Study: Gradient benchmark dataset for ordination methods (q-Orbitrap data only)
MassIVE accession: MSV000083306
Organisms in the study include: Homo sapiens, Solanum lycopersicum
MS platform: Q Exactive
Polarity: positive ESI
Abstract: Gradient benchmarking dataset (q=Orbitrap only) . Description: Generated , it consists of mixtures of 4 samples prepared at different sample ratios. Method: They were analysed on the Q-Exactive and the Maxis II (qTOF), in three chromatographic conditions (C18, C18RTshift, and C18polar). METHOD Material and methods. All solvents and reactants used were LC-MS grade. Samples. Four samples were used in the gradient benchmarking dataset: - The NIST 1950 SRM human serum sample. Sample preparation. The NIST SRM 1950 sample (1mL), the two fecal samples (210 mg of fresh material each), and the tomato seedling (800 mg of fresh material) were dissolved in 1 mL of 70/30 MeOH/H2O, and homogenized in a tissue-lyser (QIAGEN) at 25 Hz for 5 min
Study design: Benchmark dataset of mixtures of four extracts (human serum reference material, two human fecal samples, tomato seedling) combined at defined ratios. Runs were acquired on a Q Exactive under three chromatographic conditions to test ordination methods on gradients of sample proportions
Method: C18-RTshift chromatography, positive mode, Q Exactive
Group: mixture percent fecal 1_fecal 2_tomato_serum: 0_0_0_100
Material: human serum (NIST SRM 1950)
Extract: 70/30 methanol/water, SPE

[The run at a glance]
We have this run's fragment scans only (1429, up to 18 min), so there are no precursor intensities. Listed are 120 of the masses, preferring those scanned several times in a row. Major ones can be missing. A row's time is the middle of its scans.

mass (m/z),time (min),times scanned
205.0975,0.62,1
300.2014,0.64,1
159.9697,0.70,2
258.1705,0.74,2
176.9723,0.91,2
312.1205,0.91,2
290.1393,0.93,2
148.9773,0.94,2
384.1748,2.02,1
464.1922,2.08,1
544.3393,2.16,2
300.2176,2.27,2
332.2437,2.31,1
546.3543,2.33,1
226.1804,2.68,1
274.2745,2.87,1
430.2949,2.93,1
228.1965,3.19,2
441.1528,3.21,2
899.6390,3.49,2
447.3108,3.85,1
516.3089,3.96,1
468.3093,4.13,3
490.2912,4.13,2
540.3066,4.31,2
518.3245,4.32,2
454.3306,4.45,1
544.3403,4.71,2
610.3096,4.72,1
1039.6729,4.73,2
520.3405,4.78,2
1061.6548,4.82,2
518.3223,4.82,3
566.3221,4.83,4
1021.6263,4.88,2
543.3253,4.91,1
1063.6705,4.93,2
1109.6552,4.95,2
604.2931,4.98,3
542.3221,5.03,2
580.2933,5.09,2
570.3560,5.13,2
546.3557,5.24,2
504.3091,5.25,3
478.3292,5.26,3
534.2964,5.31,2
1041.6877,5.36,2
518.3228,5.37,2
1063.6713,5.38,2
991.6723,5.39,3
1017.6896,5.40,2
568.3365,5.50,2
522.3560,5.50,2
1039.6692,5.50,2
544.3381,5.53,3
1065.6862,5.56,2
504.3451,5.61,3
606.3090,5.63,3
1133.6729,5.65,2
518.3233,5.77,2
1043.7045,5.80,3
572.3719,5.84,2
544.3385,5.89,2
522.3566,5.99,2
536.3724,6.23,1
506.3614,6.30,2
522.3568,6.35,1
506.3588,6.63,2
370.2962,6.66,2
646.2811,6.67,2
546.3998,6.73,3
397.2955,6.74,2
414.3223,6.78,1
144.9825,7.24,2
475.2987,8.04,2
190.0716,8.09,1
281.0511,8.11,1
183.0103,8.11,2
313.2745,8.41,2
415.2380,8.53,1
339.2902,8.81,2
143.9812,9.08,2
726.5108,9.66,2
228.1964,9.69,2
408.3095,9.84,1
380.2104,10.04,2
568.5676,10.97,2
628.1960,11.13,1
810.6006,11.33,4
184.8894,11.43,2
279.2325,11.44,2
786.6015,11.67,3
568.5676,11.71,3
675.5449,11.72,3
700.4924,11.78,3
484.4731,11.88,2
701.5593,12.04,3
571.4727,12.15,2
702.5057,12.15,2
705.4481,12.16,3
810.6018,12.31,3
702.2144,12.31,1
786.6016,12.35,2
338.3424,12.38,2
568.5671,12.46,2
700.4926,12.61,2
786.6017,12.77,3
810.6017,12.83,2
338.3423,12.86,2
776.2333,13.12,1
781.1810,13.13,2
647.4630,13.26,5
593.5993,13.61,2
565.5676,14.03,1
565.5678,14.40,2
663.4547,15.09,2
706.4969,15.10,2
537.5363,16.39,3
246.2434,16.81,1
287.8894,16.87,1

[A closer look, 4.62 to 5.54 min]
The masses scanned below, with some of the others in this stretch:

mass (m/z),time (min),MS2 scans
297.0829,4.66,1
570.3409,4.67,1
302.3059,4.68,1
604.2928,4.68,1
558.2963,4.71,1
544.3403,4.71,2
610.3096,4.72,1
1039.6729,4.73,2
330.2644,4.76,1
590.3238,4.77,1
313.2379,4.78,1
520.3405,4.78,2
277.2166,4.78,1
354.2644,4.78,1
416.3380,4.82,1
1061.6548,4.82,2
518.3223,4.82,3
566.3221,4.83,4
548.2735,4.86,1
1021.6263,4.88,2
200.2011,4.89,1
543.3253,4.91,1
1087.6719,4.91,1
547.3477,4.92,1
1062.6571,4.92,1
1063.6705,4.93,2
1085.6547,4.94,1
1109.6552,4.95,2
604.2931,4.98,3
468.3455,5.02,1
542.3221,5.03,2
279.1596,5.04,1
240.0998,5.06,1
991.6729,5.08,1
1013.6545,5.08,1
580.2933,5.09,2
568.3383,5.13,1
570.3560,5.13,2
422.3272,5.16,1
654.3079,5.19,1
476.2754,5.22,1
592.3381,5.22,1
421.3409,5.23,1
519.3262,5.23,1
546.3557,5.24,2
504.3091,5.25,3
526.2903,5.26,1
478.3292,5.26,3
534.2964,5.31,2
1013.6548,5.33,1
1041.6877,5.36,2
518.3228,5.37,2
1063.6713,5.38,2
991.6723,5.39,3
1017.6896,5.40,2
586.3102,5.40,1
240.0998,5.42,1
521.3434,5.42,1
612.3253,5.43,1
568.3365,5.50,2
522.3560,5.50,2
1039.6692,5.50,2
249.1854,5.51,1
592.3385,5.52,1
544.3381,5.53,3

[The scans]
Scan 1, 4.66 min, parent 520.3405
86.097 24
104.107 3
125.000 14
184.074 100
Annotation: lysophosphatidylcholine; LPC 18:2; C26H50NO7P; [M+H]+.
Annotated peaks: 86.097 = C5H12N+; 125.000 = C2H6O4P+; 184.074 = C5H15NO4P+

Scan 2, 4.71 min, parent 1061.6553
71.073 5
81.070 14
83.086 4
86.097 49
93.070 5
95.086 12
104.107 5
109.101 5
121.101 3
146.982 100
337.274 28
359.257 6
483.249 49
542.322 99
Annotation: Elutes with scan 1, and together they fit one molecule, C26H50NO7P, as [M+H]+ there and [2M+Na]+ here. So this ion is probably C52H100N2NaO14P2+.
Annotated peaks: 81.070 = C6H9+; 83.086 = C6H11+; 86.097 = C5H12N+; 93.070 = C7H9+; 95.086 = C7H11+; 104.107 = C5H14NO+; 109.101 = C8H13+; 146.982 = C2H5NaO4P+; 359.257 = C21H36NaO3+

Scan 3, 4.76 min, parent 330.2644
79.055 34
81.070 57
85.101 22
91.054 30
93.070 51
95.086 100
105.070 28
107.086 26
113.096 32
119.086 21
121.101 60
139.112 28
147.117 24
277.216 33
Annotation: [M+NH4]+ of C18H32O4; a weak lead is CCCCCC1OC1CC1OC1CCCCCCCC(=O)O or something close to it. (p = 0.52).
Candidates for C18H32O4 [M+NH4]+, with the chance of each: 0.35 CCCCCC1OC1CC1OC1CCCCCCCC(=O)O; 0.65 none of these
Annotated peaks: 79.055 = C6H7+; 81.070 = C6H9+; 85.101 = C6H13+; 91.054 = C7H7+; 93.070 = C7H9+; 95.086 = C7H11+; 105.070 = C8H9+; 107.086 = C8H11+; 113.096 = C7H13O+; 119.086 = C9H11+; 121.101 = C9H13+; 139.112 = C9H15O+ (loss of C9H21NO3); 147.117 = C11H15+; 277.216 = C18H29O2+ (loss of 2 H2O + NH3)

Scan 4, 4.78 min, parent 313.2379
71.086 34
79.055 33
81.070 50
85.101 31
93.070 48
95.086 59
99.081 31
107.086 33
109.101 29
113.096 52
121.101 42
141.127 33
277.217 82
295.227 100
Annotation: Elutes with scan 3, and together they fit one molecule, C18H32O4, as [M+NH4]+ there and [M+H]+ here. That would make the ion C18H33O4+.
Annotated peaks: 71.086 = C5H11+; 79.055 = C6H7+; 81.070 = C6H9+; 85.101 = C6H13+; 93.070 = C7H9+; 95.086 = C7H11+; 99.081 = C6H11O+; 107.086 = C8H11+; 109.101 = C8H13+; 113.096 = C7H13O+; 121.101 = C9H13+ (loss of C9H20O4); 277.217 = C18H29O2+ (loss of 2 H2O); 295.227 = C18H31O3+ (loss of H2O)

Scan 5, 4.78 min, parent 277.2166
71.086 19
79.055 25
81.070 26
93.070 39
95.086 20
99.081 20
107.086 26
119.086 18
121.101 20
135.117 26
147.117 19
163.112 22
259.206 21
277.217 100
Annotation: Comes out with scan 3, and together they fit one molecule, C18H32O4, as [M+NH4]+ there and [M+H-2H2O]+ here. The ion is then C18H29O2+.
Annotated peaks: 71.086 = C5H11+; 79.055 = C6H7+ (loss of C12H22O2); 81.070 = C6H9+ (loss of C12H20O2); 93.070 = C7H9+ (loss of C11H20O2); 95.086 = C7H11+ (loss of C11H18O2); 99.081 = C6H11O+ (loss of C12H18O); 107.086 = C8H11+ (loss of C10H18O2); 119.086 = C9H11+ (loss of C9H18O2); 121.101 = C9H13+ (loss of C9H16O2); 135.117 = C10H15+ (loss of C8H14O2); 147.117 = C11H15+ (loss of C7H14O2); 163.112 = C11H15O+ (loss of C7H14O); 259.206 = C18H27O+ (loss of H2O); 277.217 = C18H29O2+ (precursor)

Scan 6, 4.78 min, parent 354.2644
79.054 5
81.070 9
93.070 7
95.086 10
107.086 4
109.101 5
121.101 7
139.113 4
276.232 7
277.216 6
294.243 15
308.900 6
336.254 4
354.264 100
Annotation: Ion formula C20H36NO4+; adduct and structure open. (p = 0.99).
Annotated peaks: 79.054 = C6H7+; 81.070 = C6H9+; 93.070 = C7H9+; 95.086 = C7H11+; 107.086 = C8H11+; 109.101 = C8H13+; 121.101 = C9H13+; 139.113 = C9H15O+; 276.232 = C18H30NO+ (loss of C2H6O3); 277.216 = C18H29O2+ (loss of C2H7NO2); 294.243 = C18H32NO2+ (loss of C2H4O2); 336.254 = C20H34NO3+ (loss of H2O); 354.264 = C20H36NO4+ (precursor)

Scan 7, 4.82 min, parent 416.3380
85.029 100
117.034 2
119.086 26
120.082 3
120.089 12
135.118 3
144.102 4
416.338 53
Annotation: Level 3: CAR 16:0;O | C23H45NO5 | [M+H]+. The places of the oxygens and of any double bond are not determined.
Annotated peaks: 85.029 = C4H5O2+; 119.086 = C9H11+; 416.338 = C23H46NO5+ (precursor)

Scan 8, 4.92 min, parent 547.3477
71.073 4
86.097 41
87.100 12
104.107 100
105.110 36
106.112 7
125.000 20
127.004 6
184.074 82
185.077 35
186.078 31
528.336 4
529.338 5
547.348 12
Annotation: Fragments with one fitting formula: 104.107 C5H14NO+, 86.097 C5H12N+.

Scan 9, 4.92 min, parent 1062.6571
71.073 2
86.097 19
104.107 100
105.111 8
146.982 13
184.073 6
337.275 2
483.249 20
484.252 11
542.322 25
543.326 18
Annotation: Best ion formula, uncertain: C52H100N2NaO14P2+. The selected precursor is its M+1 isotope peak. (p = 0.89)

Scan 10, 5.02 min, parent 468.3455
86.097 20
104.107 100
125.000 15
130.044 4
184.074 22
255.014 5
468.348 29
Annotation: Probably LPC O-15:0, C23H50NO6P, as [M+H]+. (p = 0.89).
Annotated peaks: 86.097 = C5H12N+; 104.107 = C5H14NO+; 125.000 = C2H6O4P+; 184.074 = C5H15NO4P+; 468.348 = C23H51NO6P+ (precursor)

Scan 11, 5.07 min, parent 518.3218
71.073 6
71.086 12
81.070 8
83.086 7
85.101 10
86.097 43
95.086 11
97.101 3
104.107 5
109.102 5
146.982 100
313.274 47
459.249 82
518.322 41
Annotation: Ion formula C24H50NNaO7P+; adduct and structure open. (p = 1.00). Likely class: Glycerophospholipids. Possibly formed in the source.
Annotated peaks: 71.086 = C5H11+; 81.070 = C6H9+; 83.086 = C6H11+; 85.101 = C6H13+; 86.097 = C5H12N+; 95.086 = C7H11+; 104.107 = C5H14NO+; 109.102 = C8H13+; 146.982 = C2H5NaO4P+; 313.274 = C19H37O3+; 459.249 = C21H41NaO7P+ (loss of C3H9N); 518.322 = C24H50NNaO7P+ (precursor)

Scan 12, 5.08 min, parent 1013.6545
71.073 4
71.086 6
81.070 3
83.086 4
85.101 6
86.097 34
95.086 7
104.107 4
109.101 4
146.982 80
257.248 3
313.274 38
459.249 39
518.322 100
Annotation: Ion formula C48H100N2NaO14P2+; adduct and structure open. (p = 0.99).
Annotated peaks: 71.086 = C5H11+; 85.101 = C6H13+; 86.097 = C5H12N+; 95.086 = C7H11+; 104.107 = C5H14NO+; 109.101 = C8H13+; 146.982 = C2H5NaO4P+; 518.322 = C24H50NNaO7P+

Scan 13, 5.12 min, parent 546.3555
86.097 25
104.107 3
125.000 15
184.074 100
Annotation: Fragments are those of a lysophosphatidylcholine. Mass fits LPC 20:3, C28H52NO7P, as [M+H]+.
Annotated peaks: 86.097 = C5H12N+; 125.000 = C2H6O4P+; 184.074 = C5H15NO4P+

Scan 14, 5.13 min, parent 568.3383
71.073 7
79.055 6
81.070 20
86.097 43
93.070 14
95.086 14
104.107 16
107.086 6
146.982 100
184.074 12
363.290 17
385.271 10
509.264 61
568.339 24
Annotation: [M+Na]+ of LPC 20:3, C28H52NO7P. (p = 0.91).
Annotated peaks: 79.055 = C6H7+; 81.070 = C6H9+; 86.097 = C5H12N+; 93.070 = C7H9+; 95.086 = C7H11+; 104.107 = C5H14NO+; 107.086 = C8H11+; 146.982 = C2H5NaO4P+; 363.290 = C23H39O3+; 509.264 = C25H43NaO7P+ (loss of C3H9N); 568.339 = C28H52NNaO7P+ (precursor)

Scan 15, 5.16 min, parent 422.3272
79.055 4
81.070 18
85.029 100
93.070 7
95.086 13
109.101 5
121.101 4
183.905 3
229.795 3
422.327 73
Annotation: Ion formula C25H44NO4+; adduct and structure open. (p = 1.00).
Annotated peaks: 79.055 = C6H7+; 81.070 = C6H9+; 85.029 = C4H5O2+; 93.070 = C7H9+; 95.086 = C7H11+; 109.101 = C8H13+; 422.327 = C25H44NO4+ (precursor)

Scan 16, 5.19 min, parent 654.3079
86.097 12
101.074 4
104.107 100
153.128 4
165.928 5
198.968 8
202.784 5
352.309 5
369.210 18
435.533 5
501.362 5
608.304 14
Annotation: Losses from the precursor: CH2O2 to 608.304. Fragments with one fitting formula: 104.107 C5H14NO+, 86.097 C5H12N+.

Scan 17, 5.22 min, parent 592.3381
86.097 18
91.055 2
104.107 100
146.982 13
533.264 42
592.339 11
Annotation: [M+Na]+ of LPC 22:5, C30H52NO7P. (p = 0.92).
Annotated peaks: 86.097 = C5H12N+; 104.107 = C5H14NO+; 146.982 = C2H5NaO4P+; 533.264 = C27H43NaO7P+ (loss of C3H9N); 592.339 = C30H52NNaO7P+ (precursor)

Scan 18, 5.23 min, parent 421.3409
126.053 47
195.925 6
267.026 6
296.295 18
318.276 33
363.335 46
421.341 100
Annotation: [M+Na]+ of C23H46N2O3; probably pendecamaine, CCCCCCCCCCCCCCCC(=O)NCCC[N+](C)(C)CC(=O)[O-] or a near isomer. (p = 0.78).
Annotated peaks: 126.053 = C4H9NNaO2+; 296.295 = C19H38NO+ (loss of C4H8NNaO2); 318.276 = C19H37NNaO+ (loss of C4H9NO2); 363.335 = C21H44N2NaO+ (loss of C2H2O2); 421.341 = C23H46N2NaO3+ (precursor)

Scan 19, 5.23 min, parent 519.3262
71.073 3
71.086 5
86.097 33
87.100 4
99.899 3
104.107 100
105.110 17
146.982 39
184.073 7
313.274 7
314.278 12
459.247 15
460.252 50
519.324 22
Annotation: A weak lead: LPC 16:0, C24H50NO7P, [M+Na]+. The selected precursor is its M+1 isotope peak. (p = 0.67)

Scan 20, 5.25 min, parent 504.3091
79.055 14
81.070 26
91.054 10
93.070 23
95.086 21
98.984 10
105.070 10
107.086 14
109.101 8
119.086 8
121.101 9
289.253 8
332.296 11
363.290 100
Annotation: Lipid: LPE 20:3 (C25H46NO7P, [M+H]+).
Annotated peaks: 79.055 = C6H7+; 81.070 = C6H9+; 91.054 = C7H7+; 93.070 = C7H9+; 95.086 = C7H11+; 98.984 = H4O4P+; 105.070 = C8H9+; 107.086 = C8H11+; 109.101 = C8H13+; 119.086 = C9H11+; 121.101 = C9H13+; 289.253 = C20H33O+; 332.296 = C22H38NO+ (loss of C3H9O6P); 363.290 = C23H39O3+ (loss of C2H8NO4P)

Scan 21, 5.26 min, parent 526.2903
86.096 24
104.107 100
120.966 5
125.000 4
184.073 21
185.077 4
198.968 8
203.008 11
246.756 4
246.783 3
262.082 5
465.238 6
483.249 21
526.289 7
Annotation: Comes out with scan 20, and together they fit one molecule, C25H46NO7P, as [M+H]+ there and [M+Na]+ here. Probably LPE 20:3, C25H46NO7P, as [M+Na]+. This ion alone may not settle the call. (p = 0.77).
Annotated peaks: 86.096 = C5H12N+; 104.107 = C5H14NO+; 203.008 = C5H9NaO5P+; 262.082 = C8H18NNaO5P+; 465.238 = C23H39NaO6P+ (loss of C2H7NO); 483.249 = C23H41NaO7P+ (loss of C2H5N); 526.289 = C25H46NNaO7P+ (precursor)

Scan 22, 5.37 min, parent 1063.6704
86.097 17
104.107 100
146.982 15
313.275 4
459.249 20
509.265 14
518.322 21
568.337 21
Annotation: Fragments with one fitting formula: 104.107 C5H14NO+, 86.097 C5H12N+.

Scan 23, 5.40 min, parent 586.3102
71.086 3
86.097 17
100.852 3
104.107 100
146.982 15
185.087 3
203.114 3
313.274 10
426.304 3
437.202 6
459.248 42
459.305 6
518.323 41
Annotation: Fragments with one fitting formula: 104.107 C5H14NO+, 86.097 C5H12N+.

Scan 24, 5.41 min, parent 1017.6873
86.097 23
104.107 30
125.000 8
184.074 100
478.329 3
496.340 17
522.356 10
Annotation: Fragments with one fitting formula: 104.107 C5H14NO+, 86.097 C5H12N+.

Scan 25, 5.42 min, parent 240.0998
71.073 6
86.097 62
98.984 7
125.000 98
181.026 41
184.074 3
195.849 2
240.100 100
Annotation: [M]+ of C8H19NO5P; a weak lead is C[N+](C)(C)CCOP(=O)(O)OCCC=O or something close to it. (p = 0.50). Likely class: Organic phosphoric acids and derivatives.
Annotated peaks: 86.097 = C5H12N+ (loss of C3H7O5P); 98.984 = H4O4P+ (loss of C8H15NO); 125.000 = C2H6O4P+ (loss of C6H13NO); 181.026 = C5H10O5P+ (loss of C3H9N); 240.100 = C8H19NO5P+ (precursor)

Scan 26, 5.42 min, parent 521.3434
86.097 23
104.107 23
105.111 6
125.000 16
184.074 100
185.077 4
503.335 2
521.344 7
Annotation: Fragments with one fitting formula: 104.107 C5H14NO+, 86.097 C5H12N+.

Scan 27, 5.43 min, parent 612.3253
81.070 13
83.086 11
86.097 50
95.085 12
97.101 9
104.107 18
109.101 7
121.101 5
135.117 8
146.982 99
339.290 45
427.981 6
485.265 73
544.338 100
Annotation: Fragments with one fitting formula: 135.117 C10H15+, 121.101 C9H13+, 109.101 C8H13+, 104.107 C5H14NO+, 97.101 C7H13+, 95.085 C7H11+, 86.097 C5H12N+, 83.086 C6H11+, 81.070 C6H9+.

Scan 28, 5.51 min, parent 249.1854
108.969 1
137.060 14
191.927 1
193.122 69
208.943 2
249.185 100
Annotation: Likely formula C16H24O2 ([M+H]+, ion C16H25O2+). (p = 0.90).
Annotated peaks: 137.060 = C8H9O2+ (loss of C8H16); 193.122 = C12H17O2+ (loss of C4H8); 249.185 = C16H25O2+ (precursor)

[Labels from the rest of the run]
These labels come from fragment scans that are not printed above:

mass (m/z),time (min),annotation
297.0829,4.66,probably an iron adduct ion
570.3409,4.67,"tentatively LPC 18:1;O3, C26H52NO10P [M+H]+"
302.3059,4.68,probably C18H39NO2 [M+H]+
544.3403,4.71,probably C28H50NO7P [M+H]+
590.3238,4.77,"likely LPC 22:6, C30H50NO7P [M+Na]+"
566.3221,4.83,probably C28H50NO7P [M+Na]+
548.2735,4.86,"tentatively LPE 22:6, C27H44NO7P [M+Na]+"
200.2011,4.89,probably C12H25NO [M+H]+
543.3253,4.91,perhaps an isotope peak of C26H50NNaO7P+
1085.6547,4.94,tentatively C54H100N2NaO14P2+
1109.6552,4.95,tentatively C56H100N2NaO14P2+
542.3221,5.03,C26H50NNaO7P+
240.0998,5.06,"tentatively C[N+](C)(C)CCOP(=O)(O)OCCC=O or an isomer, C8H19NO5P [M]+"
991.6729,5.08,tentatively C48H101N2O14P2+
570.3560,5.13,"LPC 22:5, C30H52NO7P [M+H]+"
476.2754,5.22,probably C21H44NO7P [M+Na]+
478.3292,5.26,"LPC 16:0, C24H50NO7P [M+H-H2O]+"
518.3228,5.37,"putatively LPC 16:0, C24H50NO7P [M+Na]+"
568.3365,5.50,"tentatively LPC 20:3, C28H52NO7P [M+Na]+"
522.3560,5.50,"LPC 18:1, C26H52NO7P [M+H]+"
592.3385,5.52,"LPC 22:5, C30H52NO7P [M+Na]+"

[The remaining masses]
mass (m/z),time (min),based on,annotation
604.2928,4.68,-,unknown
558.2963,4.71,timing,probably [M+K]+ of the molecule that gives 520.3405 (LPC 18:2)
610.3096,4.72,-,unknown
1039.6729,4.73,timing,probably [2M+H]+ of the molecule that gives 520.3405 (LPC 18:2)
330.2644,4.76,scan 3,"tentatively CCCCCC1OC1CC1OC1CCCCCCCC(=O)O or an isomer, C18H32O4 [M+NH4]+"
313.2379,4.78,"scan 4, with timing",probably [M+H]+ of the molecule that gives 330.2644 (tentatively CCCCCC1OC1CC1OC1CCCCCCCC(=O)O or an isomer)
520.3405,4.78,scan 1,"LPC 18:2, C26H50NO7P [M+H]+"
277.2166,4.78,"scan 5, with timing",probably [M+H-2H2O]+ of the molecule that gives 330.2644 (tentatively CCCCCC1OC1CC1OC1CCCCCCCC(=O)O or an isomer)
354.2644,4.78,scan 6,C20H36NO4+
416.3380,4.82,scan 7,"CAR 16:0;O, C23H45NO5 [M+H]+"
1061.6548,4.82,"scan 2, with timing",probably [2M+Na]+ of the molecule that gives 520.3405 (LPC 18:2)
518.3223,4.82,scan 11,C24H50NNaO7P+
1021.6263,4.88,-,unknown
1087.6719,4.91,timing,probably [2M+H]+ of the molecule that gives 566.3221 (C28H50NO7P)
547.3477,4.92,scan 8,unknown
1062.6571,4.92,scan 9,perhaps an isotope peak of C52H100N2NaO14P2+
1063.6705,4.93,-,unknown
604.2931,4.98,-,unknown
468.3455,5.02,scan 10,"likely LPC O-15:0, C23H50NO6P [M+H]+"
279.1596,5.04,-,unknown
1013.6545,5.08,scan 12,C48H100N2NaO14P2+
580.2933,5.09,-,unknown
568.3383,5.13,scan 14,"LPC 20:3, C28H52NO7P [M+Na]+"
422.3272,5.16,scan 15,C25H44NO4+
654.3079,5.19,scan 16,unknown
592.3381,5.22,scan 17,"LPC 22:5, C30H52NO7P [M+Na]+"
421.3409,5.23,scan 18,"likely pendecamaine or an isomer, C23H46N2O3 [M+Na]+, usually a lab contaminant"
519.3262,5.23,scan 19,perhaps an isotope peak of C24H50NNaO7P+
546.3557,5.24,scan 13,"LPC 20:3, C28H52NO7P [M+H]+"
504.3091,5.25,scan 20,"LPE 20:3, C25H46NO7P [M+H]+"
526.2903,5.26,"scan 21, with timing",probably [M+Na]+ of the molecule that gives 504.3091 (LPE 20:3)
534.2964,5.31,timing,probably [M+K]+ of the molecule that gives 518.3228 (putatively LPC 16:0)
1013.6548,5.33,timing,probably [2M+Na]+ of the molecule that gives 518.3228 (putatively LPC 16:0)
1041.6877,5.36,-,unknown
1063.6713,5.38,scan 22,unknown
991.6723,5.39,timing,probably [2M+H]+ of the molecule that gives 518.3228 (putatively LPC 16:0)
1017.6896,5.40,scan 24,unknown
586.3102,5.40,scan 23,unknown
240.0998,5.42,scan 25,"tentatively C[N+](C)(C)CCOP(=O)(O)OCCC=O or an isomer, C8H19NO5P [M]+"
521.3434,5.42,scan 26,unknown
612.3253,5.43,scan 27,unknown
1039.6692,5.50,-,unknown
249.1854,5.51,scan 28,probably C16H24O2 [M+H]+
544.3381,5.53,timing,probably [M+Na]+ of the molecule that gives 522.3560 (LPC 18:1)

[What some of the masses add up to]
- At 4.76 min, 3 masses probably come from one molecule, tentatively CCCCCC1OC1CC1OC1CCCCCCCC(=O)O or an isomer (C18H32O4): 330.2644 [M+NH4]+, 313.2379 [M+H]+ and 277.2166 [M+H-2H2O]+.
- At 4.78 min, 4 masses probably come from one molecule, LPC 18:2 (C26H50NO7P): 520.3405 [M+H]+, 558.2963 [M+K]+, 1039.6729 [2M+H]+ and 1061.6548 [2M+Na]+.
- At 4.83 min, 2 masses probably come from one molecule, C28H50NO7P: 566.3221 [M+Na]+ and 1087.6719 [2M+H]+.
- At 5.25 min, 2 masses probably come from one molecule, LPE 20:3 (C25H46NO7P): 504.3091 [M+H]+ and 526.2903 [M+Na]+.
- At 5.37 min, 4 masses probably come from one molecule, putatively LPC 16:0 (C24H50NO7P): 518.3228 [M+Na]+, 534.2964 [M+K]+, 991.6723 [2M+H]+ and 1013.6548 [2M+Na]+.
- At 5.50 min, 2 masses probably come from one molecule, LPC 18:1 (C26H52NO7P): 522.3560 [M+H]+ and 544.3381 [M+Na]+.